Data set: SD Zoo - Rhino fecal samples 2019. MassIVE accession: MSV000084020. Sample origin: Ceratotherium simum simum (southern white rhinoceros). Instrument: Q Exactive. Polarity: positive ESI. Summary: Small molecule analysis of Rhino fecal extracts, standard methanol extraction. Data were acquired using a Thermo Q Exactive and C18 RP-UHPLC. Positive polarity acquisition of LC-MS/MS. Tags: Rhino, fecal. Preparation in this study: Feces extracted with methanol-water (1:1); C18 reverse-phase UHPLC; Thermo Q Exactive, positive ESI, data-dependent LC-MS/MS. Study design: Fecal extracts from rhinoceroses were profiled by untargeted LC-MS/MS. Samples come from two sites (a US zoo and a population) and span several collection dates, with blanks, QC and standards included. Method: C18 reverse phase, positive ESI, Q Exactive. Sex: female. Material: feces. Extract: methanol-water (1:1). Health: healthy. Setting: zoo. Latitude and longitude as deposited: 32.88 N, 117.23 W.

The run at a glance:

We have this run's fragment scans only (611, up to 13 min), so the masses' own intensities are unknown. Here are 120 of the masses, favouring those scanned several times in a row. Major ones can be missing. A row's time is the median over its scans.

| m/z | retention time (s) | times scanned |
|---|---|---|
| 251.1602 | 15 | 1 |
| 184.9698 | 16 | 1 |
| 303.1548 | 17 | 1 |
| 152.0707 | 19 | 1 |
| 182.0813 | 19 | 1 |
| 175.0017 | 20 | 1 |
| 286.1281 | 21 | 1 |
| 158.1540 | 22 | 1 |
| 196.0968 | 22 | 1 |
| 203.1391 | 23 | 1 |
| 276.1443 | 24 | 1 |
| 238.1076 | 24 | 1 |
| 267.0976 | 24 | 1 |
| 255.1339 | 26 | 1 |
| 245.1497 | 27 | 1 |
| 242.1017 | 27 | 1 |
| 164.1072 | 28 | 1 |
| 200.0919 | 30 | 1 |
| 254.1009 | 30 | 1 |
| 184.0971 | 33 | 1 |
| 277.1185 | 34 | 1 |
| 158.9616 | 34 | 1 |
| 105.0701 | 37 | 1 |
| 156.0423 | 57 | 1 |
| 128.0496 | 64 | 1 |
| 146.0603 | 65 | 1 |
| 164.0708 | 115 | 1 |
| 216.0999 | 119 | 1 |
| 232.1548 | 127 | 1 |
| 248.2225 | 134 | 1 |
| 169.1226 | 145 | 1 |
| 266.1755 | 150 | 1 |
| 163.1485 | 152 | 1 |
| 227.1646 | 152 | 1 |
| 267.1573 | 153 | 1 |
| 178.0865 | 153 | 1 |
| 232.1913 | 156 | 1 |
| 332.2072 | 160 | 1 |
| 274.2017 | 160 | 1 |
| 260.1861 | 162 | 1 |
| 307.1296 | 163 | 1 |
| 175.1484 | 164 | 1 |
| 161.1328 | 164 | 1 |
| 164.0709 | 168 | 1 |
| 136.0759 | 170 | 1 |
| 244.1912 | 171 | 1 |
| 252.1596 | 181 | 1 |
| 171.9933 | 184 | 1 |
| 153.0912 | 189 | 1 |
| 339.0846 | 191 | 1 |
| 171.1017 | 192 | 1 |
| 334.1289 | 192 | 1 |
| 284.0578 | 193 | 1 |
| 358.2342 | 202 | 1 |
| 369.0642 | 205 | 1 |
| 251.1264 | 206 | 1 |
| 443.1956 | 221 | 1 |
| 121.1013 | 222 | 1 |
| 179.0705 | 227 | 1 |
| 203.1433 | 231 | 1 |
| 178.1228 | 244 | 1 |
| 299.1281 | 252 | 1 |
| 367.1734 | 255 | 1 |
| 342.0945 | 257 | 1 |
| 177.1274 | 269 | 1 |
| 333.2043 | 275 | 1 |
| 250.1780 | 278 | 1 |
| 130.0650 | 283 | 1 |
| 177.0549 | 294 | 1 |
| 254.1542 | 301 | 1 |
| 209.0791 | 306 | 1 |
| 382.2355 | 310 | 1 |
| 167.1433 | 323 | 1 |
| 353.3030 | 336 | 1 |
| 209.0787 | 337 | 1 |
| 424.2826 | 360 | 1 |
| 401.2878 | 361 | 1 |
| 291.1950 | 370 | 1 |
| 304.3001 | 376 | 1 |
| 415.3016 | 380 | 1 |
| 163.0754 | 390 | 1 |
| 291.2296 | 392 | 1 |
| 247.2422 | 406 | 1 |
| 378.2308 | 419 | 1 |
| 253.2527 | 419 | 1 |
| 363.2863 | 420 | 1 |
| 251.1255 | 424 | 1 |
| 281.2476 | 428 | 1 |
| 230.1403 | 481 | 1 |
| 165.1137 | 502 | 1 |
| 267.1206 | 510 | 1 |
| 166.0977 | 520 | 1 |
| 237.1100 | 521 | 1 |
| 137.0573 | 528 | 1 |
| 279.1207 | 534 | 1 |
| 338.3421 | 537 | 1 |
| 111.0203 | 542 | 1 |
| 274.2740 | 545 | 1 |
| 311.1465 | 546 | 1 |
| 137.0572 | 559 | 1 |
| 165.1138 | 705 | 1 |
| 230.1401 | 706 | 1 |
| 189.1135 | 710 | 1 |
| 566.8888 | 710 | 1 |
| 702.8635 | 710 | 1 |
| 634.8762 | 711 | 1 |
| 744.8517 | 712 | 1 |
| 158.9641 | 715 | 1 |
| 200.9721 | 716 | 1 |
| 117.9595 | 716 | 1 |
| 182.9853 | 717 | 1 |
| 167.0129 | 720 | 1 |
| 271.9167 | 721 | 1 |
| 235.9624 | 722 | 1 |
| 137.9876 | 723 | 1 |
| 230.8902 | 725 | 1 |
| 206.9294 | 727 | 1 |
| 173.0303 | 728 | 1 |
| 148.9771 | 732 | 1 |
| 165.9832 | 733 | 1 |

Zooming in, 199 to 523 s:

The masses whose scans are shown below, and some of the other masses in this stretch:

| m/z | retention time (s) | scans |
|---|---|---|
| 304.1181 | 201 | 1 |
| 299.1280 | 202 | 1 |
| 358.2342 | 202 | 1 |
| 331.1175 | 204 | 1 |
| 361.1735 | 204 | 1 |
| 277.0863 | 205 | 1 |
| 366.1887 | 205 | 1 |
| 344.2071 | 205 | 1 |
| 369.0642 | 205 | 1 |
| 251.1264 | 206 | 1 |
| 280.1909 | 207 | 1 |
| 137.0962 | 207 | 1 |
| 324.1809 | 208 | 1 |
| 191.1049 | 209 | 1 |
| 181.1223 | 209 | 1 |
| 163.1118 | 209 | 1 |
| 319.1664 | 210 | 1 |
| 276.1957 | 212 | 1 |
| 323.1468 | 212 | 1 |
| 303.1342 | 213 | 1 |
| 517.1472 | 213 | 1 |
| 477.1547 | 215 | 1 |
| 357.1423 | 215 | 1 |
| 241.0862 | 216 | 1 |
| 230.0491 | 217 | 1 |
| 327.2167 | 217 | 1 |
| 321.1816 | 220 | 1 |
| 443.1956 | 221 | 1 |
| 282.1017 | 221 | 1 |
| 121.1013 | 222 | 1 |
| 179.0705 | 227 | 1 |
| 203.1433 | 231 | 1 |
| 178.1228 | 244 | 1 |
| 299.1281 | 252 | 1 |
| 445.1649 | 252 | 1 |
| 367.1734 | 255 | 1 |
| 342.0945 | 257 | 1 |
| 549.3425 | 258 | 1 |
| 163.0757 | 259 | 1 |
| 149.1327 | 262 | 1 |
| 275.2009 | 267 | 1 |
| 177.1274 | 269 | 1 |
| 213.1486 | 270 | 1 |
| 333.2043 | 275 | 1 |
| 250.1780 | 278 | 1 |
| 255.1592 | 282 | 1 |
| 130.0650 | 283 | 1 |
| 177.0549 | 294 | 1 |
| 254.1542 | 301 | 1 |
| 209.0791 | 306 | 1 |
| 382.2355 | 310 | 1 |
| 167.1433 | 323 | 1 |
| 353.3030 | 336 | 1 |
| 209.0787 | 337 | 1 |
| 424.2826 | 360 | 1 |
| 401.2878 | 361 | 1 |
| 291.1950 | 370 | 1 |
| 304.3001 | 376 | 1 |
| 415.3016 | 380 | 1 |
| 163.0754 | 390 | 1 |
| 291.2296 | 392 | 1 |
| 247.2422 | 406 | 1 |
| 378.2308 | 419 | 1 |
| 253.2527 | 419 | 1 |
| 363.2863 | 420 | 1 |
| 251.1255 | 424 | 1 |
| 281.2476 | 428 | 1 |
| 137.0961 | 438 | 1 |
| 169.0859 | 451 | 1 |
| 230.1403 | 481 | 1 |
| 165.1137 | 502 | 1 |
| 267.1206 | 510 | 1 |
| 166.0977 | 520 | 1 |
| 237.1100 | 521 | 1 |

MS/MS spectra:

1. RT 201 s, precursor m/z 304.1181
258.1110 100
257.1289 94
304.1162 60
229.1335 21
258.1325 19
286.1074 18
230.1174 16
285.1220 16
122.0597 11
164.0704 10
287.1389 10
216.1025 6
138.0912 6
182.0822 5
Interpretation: Precursor loses H2O to 286.1074, C2H2O3 to 230.1174. Small ions: 138.0912 C8H12NO+, 122.0597 C7H8NO+.

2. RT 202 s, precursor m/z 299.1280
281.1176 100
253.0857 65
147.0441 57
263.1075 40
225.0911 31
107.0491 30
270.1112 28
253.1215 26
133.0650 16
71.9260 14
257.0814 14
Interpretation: Likely formula C18H18O4 ([M+H]+, ion C18H19O4+).
Ranked candidates for C18H18O4 [M+H]+:
  Enterolactone, O=C1OCC(Cc2cccc(O)c2)C1Cc1cccc(O)c1, p=22%
  other, p=78%
Annotated peaks:
  m/z 107.0491 C7H7O+ (loss of C11H12O3)
  m/z 133.0650 C9H9O+ (loss of C9H10O3)
  m/z 147.0441 C9H7O2+ (loss of C9H12O2)
  m/z 225.0911 C15H13O2+ (loss of C3H6O2)
  m/z 253.0857 C16H13O3+ (loss of C2H6O)
  m/z 257.0814 C15H13O4+ (loss of C3H6)
  m/z 263.1075 C18H15O2+ (loss of 2 H2O)
  m/z 281.1176 C18H17O3+ (loss of H2O)

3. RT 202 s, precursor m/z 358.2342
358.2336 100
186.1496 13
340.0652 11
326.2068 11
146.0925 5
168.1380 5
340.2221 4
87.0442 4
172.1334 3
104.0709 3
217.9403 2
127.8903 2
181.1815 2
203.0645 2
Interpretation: Tentative composition C17H32N3O5+. This scan alone may not settle the call.

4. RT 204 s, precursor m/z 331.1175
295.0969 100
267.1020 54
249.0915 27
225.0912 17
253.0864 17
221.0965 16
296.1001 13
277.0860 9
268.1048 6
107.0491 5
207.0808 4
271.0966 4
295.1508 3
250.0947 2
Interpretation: Likely formula C18H18O6 ([M+H]+, ion C18H19O6+).
Ranked candidates for C18H18O6 [M+H]+:
  O=C(O)CCc1ccc(O)c(-c2cc(CCC(=O)O)ccc2O)c1, p=26%
  O=C(O)CCc1ccc(Oc2cc(CCC(=O)O)ccc2O)cc1, p=8%
  other, p=66%
Annotated peaks:
  m/z 107.0491 C7H7O+
  m/z 207.0808 C15H11O+ (loss of C3H8O5)
  m/z 221.0965 C16H13O+ (loss of C2H6O5)
  m/z 225.0912 C15H13O2+ (loss of C3H6O4)
  m/z 249.0915 C17H13O2+
  m/z 253.0864 C16H13O3+ (loss of C2H6O3)
  m/z 267.1020 C17H15O3+ (loss of CH2O2 + H2O)
  m/z 277.0860 C18H13O3+ (loss of 3 H2O)
  m/z 295.0969 C18H15O4+ (loss of 2 H2O)

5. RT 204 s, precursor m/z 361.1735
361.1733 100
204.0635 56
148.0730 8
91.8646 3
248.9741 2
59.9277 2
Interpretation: Tentative composition C17H26N2NaO5+.
Annotated peaks:
  m/z 148.0730 C7H11NNaO+
  m/z 204.0635 C9H11NNaO3+ (loss of C8H15NO2)
  m/z 361.1733 C17H26N2NaO5+ (precursor)

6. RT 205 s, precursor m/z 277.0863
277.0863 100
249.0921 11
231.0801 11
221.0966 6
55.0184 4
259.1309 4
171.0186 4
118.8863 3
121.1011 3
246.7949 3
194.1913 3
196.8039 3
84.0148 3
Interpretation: Likely formula C18H12O3 ([M+H]+, ion C18H13O3+).
Ranked candidates for C18H12O3 [M+H]+:
  Tanshinone I, Cc1coc2c1C(=O)C(=O)c1c-2ccc2c(C)cccc12, p=24%
  other, p=76%
Annotated peaks:
  m/z 55.0184 C3H3O+
  m/z 221.0966 C16H13O+ (loss of C2O2)
  m/z 231.0801 C17H11O+ (loss of CH2O2)
  m/z 249.0921 C17H13O2+ (loss of CO)
  m/z 277.0863 C18H13O3+ (precursor)

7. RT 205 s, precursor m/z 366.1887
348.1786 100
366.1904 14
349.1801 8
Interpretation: Tentative composition C17H29NNaO6+.
Annotated peaks:
  m/z 348.1786 C17H27NNaO5+ (loss of H2O)
  m/z 366.1904 C17H29NNaO6+ (precursor)

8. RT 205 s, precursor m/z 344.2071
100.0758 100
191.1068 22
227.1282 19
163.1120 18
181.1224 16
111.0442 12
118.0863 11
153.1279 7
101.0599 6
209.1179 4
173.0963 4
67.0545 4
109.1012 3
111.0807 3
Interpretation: Likely formula C17H29NO6 ([M+H]+, ion C17H30NO6+).
Annotated peaks:
  m/z 100.0758 C5H10NO+
  m/z 101.0599 C5H9O2+
  m/z 111.0442 C6H7O2+
  m/z 118.0863 C5H12NO2+
  m/z 153.1279 C10H17O+ (loss of C7H13NO5)
  m/z 163.1120 C11H15O+ (loss of C6H15NO5)
  m/z 181.1224 C11H17O2+ (loss of C6H13NO4)
  m/z 227.1282 C12H19O4+ (loss of C5H11NO2)

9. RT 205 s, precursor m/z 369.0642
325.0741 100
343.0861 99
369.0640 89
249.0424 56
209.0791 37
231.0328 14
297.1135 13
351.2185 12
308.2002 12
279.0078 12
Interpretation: Likely metal adduct ion. This scan alone may not settle the call.

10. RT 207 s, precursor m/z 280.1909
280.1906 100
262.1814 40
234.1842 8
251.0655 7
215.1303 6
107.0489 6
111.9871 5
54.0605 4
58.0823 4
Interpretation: The ion is C16H26NO3+.
Ranked candidates for C16H25NO3 [M+H]+:
  CC(C)C1C2C(=O)OC1C1(O)N(C)CC3CCC2C31C, p=14%
  Serratezomine A, CC1CC2OC(=O)CC(C1O)C21CCCN2CCCC21, p=4%
  CC1CC2CC34C(O)CCCN3CCCC2(O)C(=O)C14, p=4%
  other, p=78%
Annotated peaks:
  m/z 107.0489 C7H7O+ (loss of C9H19NO2)
  m/z 215.1303 C14H17NO+•
  m/z 262.1814 C16H24NO2+ (loss of H2O)
  m/z 280.1906 C16H26NO3+ (precursor)

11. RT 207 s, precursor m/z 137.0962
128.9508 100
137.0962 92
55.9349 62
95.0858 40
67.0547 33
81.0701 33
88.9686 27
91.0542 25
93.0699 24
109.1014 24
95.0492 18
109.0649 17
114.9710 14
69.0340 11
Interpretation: The ion is C9H13O+.
Annotated peaks:
  m/z 67.0547 C5H7+ (loss of C4H6O)
  m/z 69.0340 C4H5O+ (loss of C5H8)
  m/z 81.0701 C6H9+ (loss of C3H4O)
  m/z 91.0542 C7H7+ (loss of C2H6O)
  m/z 93.0699 C7H9+ (loss of C2H4O)
  m/z 95.0492 C6H7O+ (loss of C3H6)
  m/z 95.0858 C7H11+ (loss of C2H2O)
  m/z 109.0649 C7H9O+ (loss of C2H4)
  m/z 109.1014 C8H13+ (loss of CO)
  m/z 137.0962 C9H13O+ (precursor)

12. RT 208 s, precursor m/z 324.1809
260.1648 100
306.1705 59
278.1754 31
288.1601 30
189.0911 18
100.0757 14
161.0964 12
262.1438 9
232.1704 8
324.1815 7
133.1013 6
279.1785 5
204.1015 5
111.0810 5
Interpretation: The ion is C17H26NO5+.
Annotated peaks:
  m/z 100.0757 C5H10NO+
  m/z 111.0810 C7H11O+
  m/z 133.1013 C10H13+ (loss of C7H13NO5)
  m/z 161.0964 C11H13O+ (loss of C6H13NO4)
  m/z 189.0911 C12H13O2+ (loss of C5H13NO3)
  m/z 204.1015 C12H14NO2+ (loss of C5H12O3)
  m/z 232.1704 C15H22NO+ (loss of C2H4O4)
  m/z 260.1648 C16H22NO2+ (loss of CH2O2 + H2O)
  m/z 262.1438 C15H20NO3+ (loss of C2H6O2)
  m/z 278.1754 C16H24NO3+ (loss of CH2O2)
  m/z 288.1601 C17H22NO3+ (loss of 2 H2O)
  m/z 306.1705 C17H24NO4+ (loss of H2O)
  m/z 324.1815 C17H26NO5+ (precursor)

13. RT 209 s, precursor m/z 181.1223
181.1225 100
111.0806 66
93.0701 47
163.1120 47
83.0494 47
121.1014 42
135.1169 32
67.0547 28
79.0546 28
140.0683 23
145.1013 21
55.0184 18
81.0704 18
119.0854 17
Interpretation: The ion is C11H17O2+.
Annotated peaks:
  m/z 55.0184 C3H3O+ (loss of C8H14O)
  m/z 67.0547 C5H7+ (loss of C6H10O2)
  m/z 79.0546 C6H7+ (loss of C5H10O2)
  m/z 81.0704 C6H9+ (loss of C5H8O2)
  m/z 83.0494 C5H7O+ (loss of C6H10O)
  m/z 93.0701 C7H9+ (loss of C4H8O2)
  m/z 111.0806 C7H11O+ (loss of C4H6O)
  m/z 119.0854 C9H11+ (loss of C2H6O2)
  m/z 121.1014 C9H13+ (loss of C2H4O2)
  m/z 135.1169 C10H15+ (loss of CH2O2)
  m/z 145.1013 C11H13+ (loss of 2 H2O)
  m/z 163.1120 C11H15O+ (loss of H2O)
  m/z 181.1225 C11H17O2+ (precursor)

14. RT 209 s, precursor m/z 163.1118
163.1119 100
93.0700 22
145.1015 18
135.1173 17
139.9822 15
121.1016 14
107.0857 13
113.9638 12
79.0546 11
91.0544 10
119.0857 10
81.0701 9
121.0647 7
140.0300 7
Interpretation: The ion is C11H15O+.
Annotated peaks:
  m/z 79.0546 C6H7+ (loss of C5H8O)
  m/z 81.0701 C6H9+ (loss of C5H6O)
  m/z 91.0544 C7H7+ (loss of C4H8O)
  m/z 93.0700 C7H9+ (loss of C4H6O)
  m/z 107.0857 C8H11+ (loss of C3H4O)
  m/z 119.0857 C9H11+ (loss of C2H4O)
  m/z 121.0647 C8H9O+ (loss of C3H6)
  m/z 121.1016 C9H13+ (loss of C2H2O)
  m/z 135.1173 C10H15+ (loss of CO)
  m/z 145.1015 C11H13+ (loss of H2O)
  m/z 163.1119 C11H15O+ (precursor)

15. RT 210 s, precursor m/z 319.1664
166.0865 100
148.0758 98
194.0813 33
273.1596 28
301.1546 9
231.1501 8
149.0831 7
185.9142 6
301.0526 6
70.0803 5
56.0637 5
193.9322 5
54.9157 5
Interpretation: Likely formula C17H22N2O4 ([M+H]+, ion C17H23N2O4+).
Annotated peaks:
  m/z 148.0758 C9H10NO+ (loss of C8H13NO3)
  m/z 166.0865 C9H12NO2+ (loss of C8H11NO2)
  m/z 194.0813 C10H12NO3+ (loss of C7H11NO)
  m/z 231.1501 C14H19N2O+ (loss of C3H4O3)
  m/z 273.1596 C16H21N2O2+ (loss of CH2O2)
  m/z 301.1546 C17H21N2O3+ (loss of H2O)

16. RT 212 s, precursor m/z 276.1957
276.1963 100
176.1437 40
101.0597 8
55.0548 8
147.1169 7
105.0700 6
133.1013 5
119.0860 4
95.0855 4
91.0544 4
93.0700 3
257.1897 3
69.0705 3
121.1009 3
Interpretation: The ion is C17H26NO2+.
Annotated peaks:
  m/z 55.0548 C4H7+
  m/z 69.0705 C5H9+
  m/z 91.0544 C7H7+ (loss of C10H19NO2)
  m/z 93.0700 C7H9+ (loss of C10H17NO2)
  m/z 95.0855 C7H11+ (loss of C10H15NO2)
  m/z 101.0597 C5H9O2+ (loss of C12H17N)
  m/z 105.0700 C8H9+ (loss of C9H17NO2)
  m/z 119.0860 C9H11+ (loss of C8H15NO2)
  m/z 121.1009 C9H13+ (loss of C8H13NO2)
  m/z 133.1013 C10H13+ (loss of C7H13NO2)
  m/z 147.1169 C11H15+ (loss of C6H11NO2)
  m/z 176.1437 C12H18N+ (loss of C5H8O2)
  m/z 276.1963 C17H26NO2+ (precursor)

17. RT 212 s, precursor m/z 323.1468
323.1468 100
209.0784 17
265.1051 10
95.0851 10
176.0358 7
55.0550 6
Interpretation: The ion is C15H24NaO6+.
Annotated peaks:
  m/z 55.0550 C4H7+
  m/z 95.0851 C7H11+
  m/z 209.0784 C9H14NaO4+ (loss of C6H10O2)
  m/z 265.1051 C12H18NaO5+ (loss of C3H6O)
  m/z 323.1468 C15H24NaO6+ (precursor)

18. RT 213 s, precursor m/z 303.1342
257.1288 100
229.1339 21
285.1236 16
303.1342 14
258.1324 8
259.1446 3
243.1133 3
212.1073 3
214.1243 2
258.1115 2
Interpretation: Likely formula C16H18N2O4 ([M+H]+, ion C16H19N2O4+).
Ranked candidates for C16H18N2O4 [M+H]+:
  C=CC1=C(C)C(=CC2=C(C)C(CCC(=O)O)C(=O)N2)NC1=O, p=10%
  CCC1=C(C)C(=O)NC1=CC1=NC(=O)C(CCC(=O)O)=C1C (in silico), p=7%
  other, p=83%
Annotated peaks:
  m/z 229.1339 C14H17N2O+ (loss of C2H2O3)
  m/z 257.1288 C15H17N2O2+ (loss of CH2O2)
  m/z 285.1236 C16H17N2O3+ (loss of H2O)
  m/z 303.1342 C16H19N2O4+ (precursor)

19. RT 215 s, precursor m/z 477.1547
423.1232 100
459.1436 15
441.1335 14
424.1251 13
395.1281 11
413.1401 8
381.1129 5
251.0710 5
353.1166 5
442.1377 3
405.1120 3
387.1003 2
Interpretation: The ion is C27H25O8+.
Annotated peaks:
  m/z 251.0710 C16H11O3+
  m/z 353.1166 C24H17O3+ (loss of C3H8O5)
  m/z 381.1129 C25H17O4+
  m/z 395.1281 C26H19O4+
  m/z 413.1401 C26H21O5+ (loss of CH2O2 + H2O)
  m/z 423.1232 C27H19O5+ (loss of 3 H2O)
  m/z 441.1335 C27H21O6+ (loss of 2 H2O)
  m/z 459.1436 C27H23O7+ (loss of H2O)

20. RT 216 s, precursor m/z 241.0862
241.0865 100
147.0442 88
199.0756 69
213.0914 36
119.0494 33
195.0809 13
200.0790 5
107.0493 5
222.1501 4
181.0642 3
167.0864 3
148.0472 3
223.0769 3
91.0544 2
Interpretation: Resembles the [M+H]+ spectrum of a known compound (O=C1CCc2ccc(O)cc2O1, m/z 165.0546); the precursor differs by +C6H4. That gives C15H12O3 ([M+H]+). The scaffold is a hypothesis.
Annotated peaks:
  m/z 119.0494 C8H7O+ (loss of C7H6O2)
  m/z 147.0442 C9H7O2+ (loss of C6H6O)
  m/z 195.0809 C14H11O+ (loss of CH2O2)
  m/z 199.0756 C13H11O2+ (loss of C2H2O)
  m/z 213.0914 C14H13O2+ (loss of CO)
  m/z 241.0865 C15H13O3+ (precursor)

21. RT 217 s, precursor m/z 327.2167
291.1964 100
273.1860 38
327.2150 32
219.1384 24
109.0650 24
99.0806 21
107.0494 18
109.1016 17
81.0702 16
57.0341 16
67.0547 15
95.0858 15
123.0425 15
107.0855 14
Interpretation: Likely formula C18H30O5 ([M+H]+, ion C18H31O5+).
Annotated peaks:
  m/z 57.0341 C3H5O+
  m/z 67.0547 C5H7+
  m/z 81.0702 C6H9+
  m/z 95.0858 C7H11+
  m/z 99.0806 C6H11O+
  m/z 107.0494 C7H7O+
  m/z 107.0855 C8H11+
  m/z 109.0650 C7H9O+
  m/z 109.1016 C8H13+
  m/z 273.1860 C18H25O2+ (loss of 3 H2O)
  m/z 291.1964 C18H27O3+ (loss of 2 H2O)
  m/z 327.2150 C18H31O5+ (precursor)

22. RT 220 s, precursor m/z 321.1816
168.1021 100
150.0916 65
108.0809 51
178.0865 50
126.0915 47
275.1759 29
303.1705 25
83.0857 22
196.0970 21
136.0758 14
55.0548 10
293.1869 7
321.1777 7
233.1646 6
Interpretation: Likely formula C17H24N2O4 ([M+H]+, ion C17H25N2O4+).
Annotated peaks:
  m/z 55.0548 C4H7+
  m/z 83.0857 C6H11+
  m/z 108.0809 C7H10N+
  m/z 126.0915 C7H12NO+ (loss of C10H13NO3)
  m/z 136.0758 C8H10NO+ (loss of C9H15NO3)
  m/z 150.0916 C9H12NO+ (loss of C8H13NO3)
  m/z 168.1021 C9H14NO2+ (loss of C8H11NO2)
  m/z 178.0865 C10H12NO2+ (loss of C7H13NO2)
  m/z 196.0970 C10H14NO3+ (loss of C7H11NO)
  m/z 233.1646 C14H21N2O+ (loss of C3H4O3)
  m/z 275.1759 C16H23N2O2+ (loss of CH2O2)
  m/z 293.1869 C16H25N2O3+ (loss of CO)
  m/z 303.1705 C17H23N2O3+ (loss of H2O)
  m/z 321.1777 C17H25N2O4+ (precursor)

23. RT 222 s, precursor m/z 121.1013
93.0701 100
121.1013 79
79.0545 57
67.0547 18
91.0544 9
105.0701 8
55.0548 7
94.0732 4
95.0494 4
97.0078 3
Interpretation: The ion is C9H13+. May be an in-source fragment.
Annotated peaks:
  m/z 55.0548 C4H7+ (loss of C5H6)
  m/z 67.0547 C5H7+ (loss of C4H6)
  m/z 79.0545 C6H7+ (loss of C3H6)
  m/z 91.0544 C7H7+ (loss of C2H6)
  m/z 93.0701 C7H9+ (loss of C2H4)
  m/z 105.0701 C8H9+ (loss of CH4)
  m/z 121.1013 C9H13+ (precursor)

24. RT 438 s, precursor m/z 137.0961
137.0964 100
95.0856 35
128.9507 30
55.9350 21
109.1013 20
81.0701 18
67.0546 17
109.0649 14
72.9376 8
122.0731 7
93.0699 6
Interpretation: The ion is C9H13O+.
Annotated peaks:
  m/z 67.0546 C5H7+ (loss of C4H6O)
  m/z 81.0701 C6H9+ (loss of C3H4O)
  m/z 93.0699 C7H9+ (loss of C2H4O)
  m/z 95.0856 C7H11+ (loss of C2H2O)
  m/z 109.0649 C7H9O+ (loss of C2H4)
  m/z 109.1013 C8H13+ (loss of CO)
  m/z 122.0731 C8H10O+•
  m/z 137.0964 C9H13O+ (precursor)

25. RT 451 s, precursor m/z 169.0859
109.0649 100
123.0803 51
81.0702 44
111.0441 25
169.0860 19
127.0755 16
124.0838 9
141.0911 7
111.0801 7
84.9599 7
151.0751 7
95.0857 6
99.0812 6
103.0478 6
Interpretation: Likely formula C9H12O3 ([M+H]+, ion C9H13O3+).
Ranked candidates for C9H12O3 [M+H]+:
  3-methyl-2-(3-oxobutyl)-2H-furan-5-one, CC(=O)CCC1OC(=O)C=C1C, p=18%
  3,5-dimethyl-5-(2-oxopropyl)furan-2-one, CC(=O)CC1(C)C=C(C)C(=O)O1, p=14%
  CC(=O)CCC1=C(C)COC1=O (in silico), p=7%
  CC(=O)CC1OC(=O)C(C)=C1C (in silico), p=3%
  other, p=58%
Annotated peaks:
  m/z 81.0702 C6H9+ (loss of C3H4O3)
  m/z 95.0857 C7H11+ (loss of C2H2O3)
  m/z 99.0812 C6H11O+ (loss of C3H2O2)
  m/z 109.0649 C7H9O+ (loss of C2H4O2)
  m/z 111.0441 C6H7O2+ (loss of C3H6O)
  m/z 111.0801 C7H11O+ (loss of C2H2O2)
  m/z 123.0803 C8H11O+ (loss of CH2O2)
  m/z 127.0755 C7H11O2+ (loss of C2H2O)
  m/z 141.0911 C8H13O2+ (loss of CO)
  m/z 151.0751 C9H11O2+ (loss of H2O)
  m/z 169.0860 C9H13O3+ (precursor)

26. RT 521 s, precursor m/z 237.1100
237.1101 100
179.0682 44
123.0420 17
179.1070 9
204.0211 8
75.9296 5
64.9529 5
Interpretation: The ion is C11H18NaO4+.
Annotated peaks:
  m/z 123.0420 C5H8NaO2+ (loss of C6H10O2)
  m/z 179.0682 C8H12NaO3+ (loss of C3H6O)
  m/z 179.1070 C11H15O2+
  m/z 237.1101 C11H18NaO4+ (precursor)

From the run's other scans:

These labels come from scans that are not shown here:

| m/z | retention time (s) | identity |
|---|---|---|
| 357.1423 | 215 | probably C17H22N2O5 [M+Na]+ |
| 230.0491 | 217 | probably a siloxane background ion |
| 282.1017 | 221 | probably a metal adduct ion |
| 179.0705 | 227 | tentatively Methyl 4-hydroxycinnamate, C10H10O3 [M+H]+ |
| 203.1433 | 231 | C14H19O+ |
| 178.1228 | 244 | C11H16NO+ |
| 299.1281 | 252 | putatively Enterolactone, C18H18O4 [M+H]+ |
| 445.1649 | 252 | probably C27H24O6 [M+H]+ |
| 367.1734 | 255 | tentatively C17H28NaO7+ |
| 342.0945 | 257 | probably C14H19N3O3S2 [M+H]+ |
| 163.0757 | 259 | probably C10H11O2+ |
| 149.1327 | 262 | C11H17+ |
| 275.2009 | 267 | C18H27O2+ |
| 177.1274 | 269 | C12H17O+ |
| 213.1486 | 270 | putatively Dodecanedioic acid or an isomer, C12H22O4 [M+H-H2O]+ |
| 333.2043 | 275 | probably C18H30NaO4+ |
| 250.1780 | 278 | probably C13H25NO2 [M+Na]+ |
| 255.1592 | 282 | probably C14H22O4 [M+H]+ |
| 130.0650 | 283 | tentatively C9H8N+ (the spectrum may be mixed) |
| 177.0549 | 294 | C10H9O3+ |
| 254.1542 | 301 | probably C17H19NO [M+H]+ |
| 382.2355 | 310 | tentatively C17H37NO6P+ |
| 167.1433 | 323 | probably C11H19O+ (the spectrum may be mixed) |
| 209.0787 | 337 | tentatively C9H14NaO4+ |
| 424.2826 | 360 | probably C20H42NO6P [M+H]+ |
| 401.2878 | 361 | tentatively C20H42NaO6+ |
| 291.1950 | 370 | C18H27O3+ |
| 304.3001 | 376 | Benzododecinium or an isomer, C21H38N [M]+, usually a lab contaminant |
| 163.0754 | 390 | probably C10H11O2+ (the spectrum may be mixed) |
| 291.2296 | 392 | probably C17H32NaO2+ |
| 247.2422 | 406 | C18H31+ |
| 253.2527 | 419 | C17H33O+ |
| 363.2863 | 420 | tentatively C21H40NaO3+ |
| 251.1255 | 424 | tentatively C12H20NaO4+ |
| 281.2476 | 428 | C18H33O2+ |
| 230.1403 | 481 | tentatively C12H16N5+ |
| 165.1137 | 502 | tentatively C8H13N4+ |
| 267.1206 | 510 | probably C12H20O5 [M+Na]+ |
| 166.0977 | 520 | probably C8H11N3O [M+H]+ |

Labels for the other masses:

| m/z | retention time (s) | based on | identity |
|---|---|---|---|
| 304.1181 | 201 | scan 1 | unknown |
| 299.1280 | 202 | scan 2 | probably C18H18O4 [M+H]+ |
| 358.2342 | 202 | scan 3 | tentatively C17H32N3O5+ |
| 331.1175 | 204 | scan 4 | probably C18H18O6 [M+H]+ |
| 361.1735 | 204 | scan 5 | tentatively C17H26N2NaO5+ |
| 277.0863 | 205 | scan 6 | probably C18H12O3 [M+H]+ |
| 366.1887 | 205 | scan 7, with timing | probably [M+Na]+ of the molecule that gives 344.2071 (C17H29NO6) |
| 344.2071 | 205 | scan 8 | probably C17H29NO6 [M+H]+ |
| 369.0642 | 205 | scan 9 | probably a metal adduct ion |
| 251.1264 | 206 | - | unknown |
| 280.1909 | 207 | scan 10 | C16H26NO3+ |
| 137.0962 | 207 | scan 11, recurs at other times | C9H13O+ (perhaps background, or a peak's tail) |
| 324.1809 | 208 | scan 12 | C17H26NO5+ |
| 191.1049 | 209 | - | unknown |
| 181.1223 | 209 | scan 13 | C11H17O2+ |
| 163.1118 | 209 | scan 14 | C11H15O+ |
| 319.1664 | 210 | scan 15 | probably C17H22N2O4 [M+H]+ |
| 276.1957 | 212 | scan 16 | C17H26NO2+ |
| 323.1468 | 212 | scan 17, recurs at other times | C15H24NaO6+ (perhaps background, or a peak's tail) |
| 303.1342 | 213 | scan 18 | probably C16H18N2O4 [M+H]+ |
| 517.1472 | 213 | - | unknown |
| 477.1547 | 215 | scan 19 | C27H25O8+ |
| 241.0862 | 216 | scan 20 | probably C15H12O3 [M+H]+ |
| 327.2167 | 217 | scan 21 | probably C18H30O5 [M+H]+ |
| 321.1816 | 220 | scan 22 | probably C17H24N2O4 [M+H]+ |
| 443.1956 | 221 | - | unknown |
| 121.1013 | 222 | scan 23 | C9H13+ |
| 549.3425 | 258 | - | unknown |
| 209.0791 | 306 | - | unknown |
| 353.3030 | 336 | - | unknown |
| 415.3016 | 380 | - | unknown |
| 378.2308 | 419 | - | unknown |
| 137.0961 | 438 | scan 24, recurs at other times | C9H13O+ (perhaps background, or a peak's tail) |
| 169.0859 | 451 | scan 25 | probably C9H12O3 [M+H]+ |
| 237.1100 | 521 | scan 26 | C11H18NaO4+ |

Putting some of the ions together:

- At 205 s, 2 masses probably come from one molecule, C17H29NO6: 344.2071 [M+H]+ and 366.1887 [M+Na]+.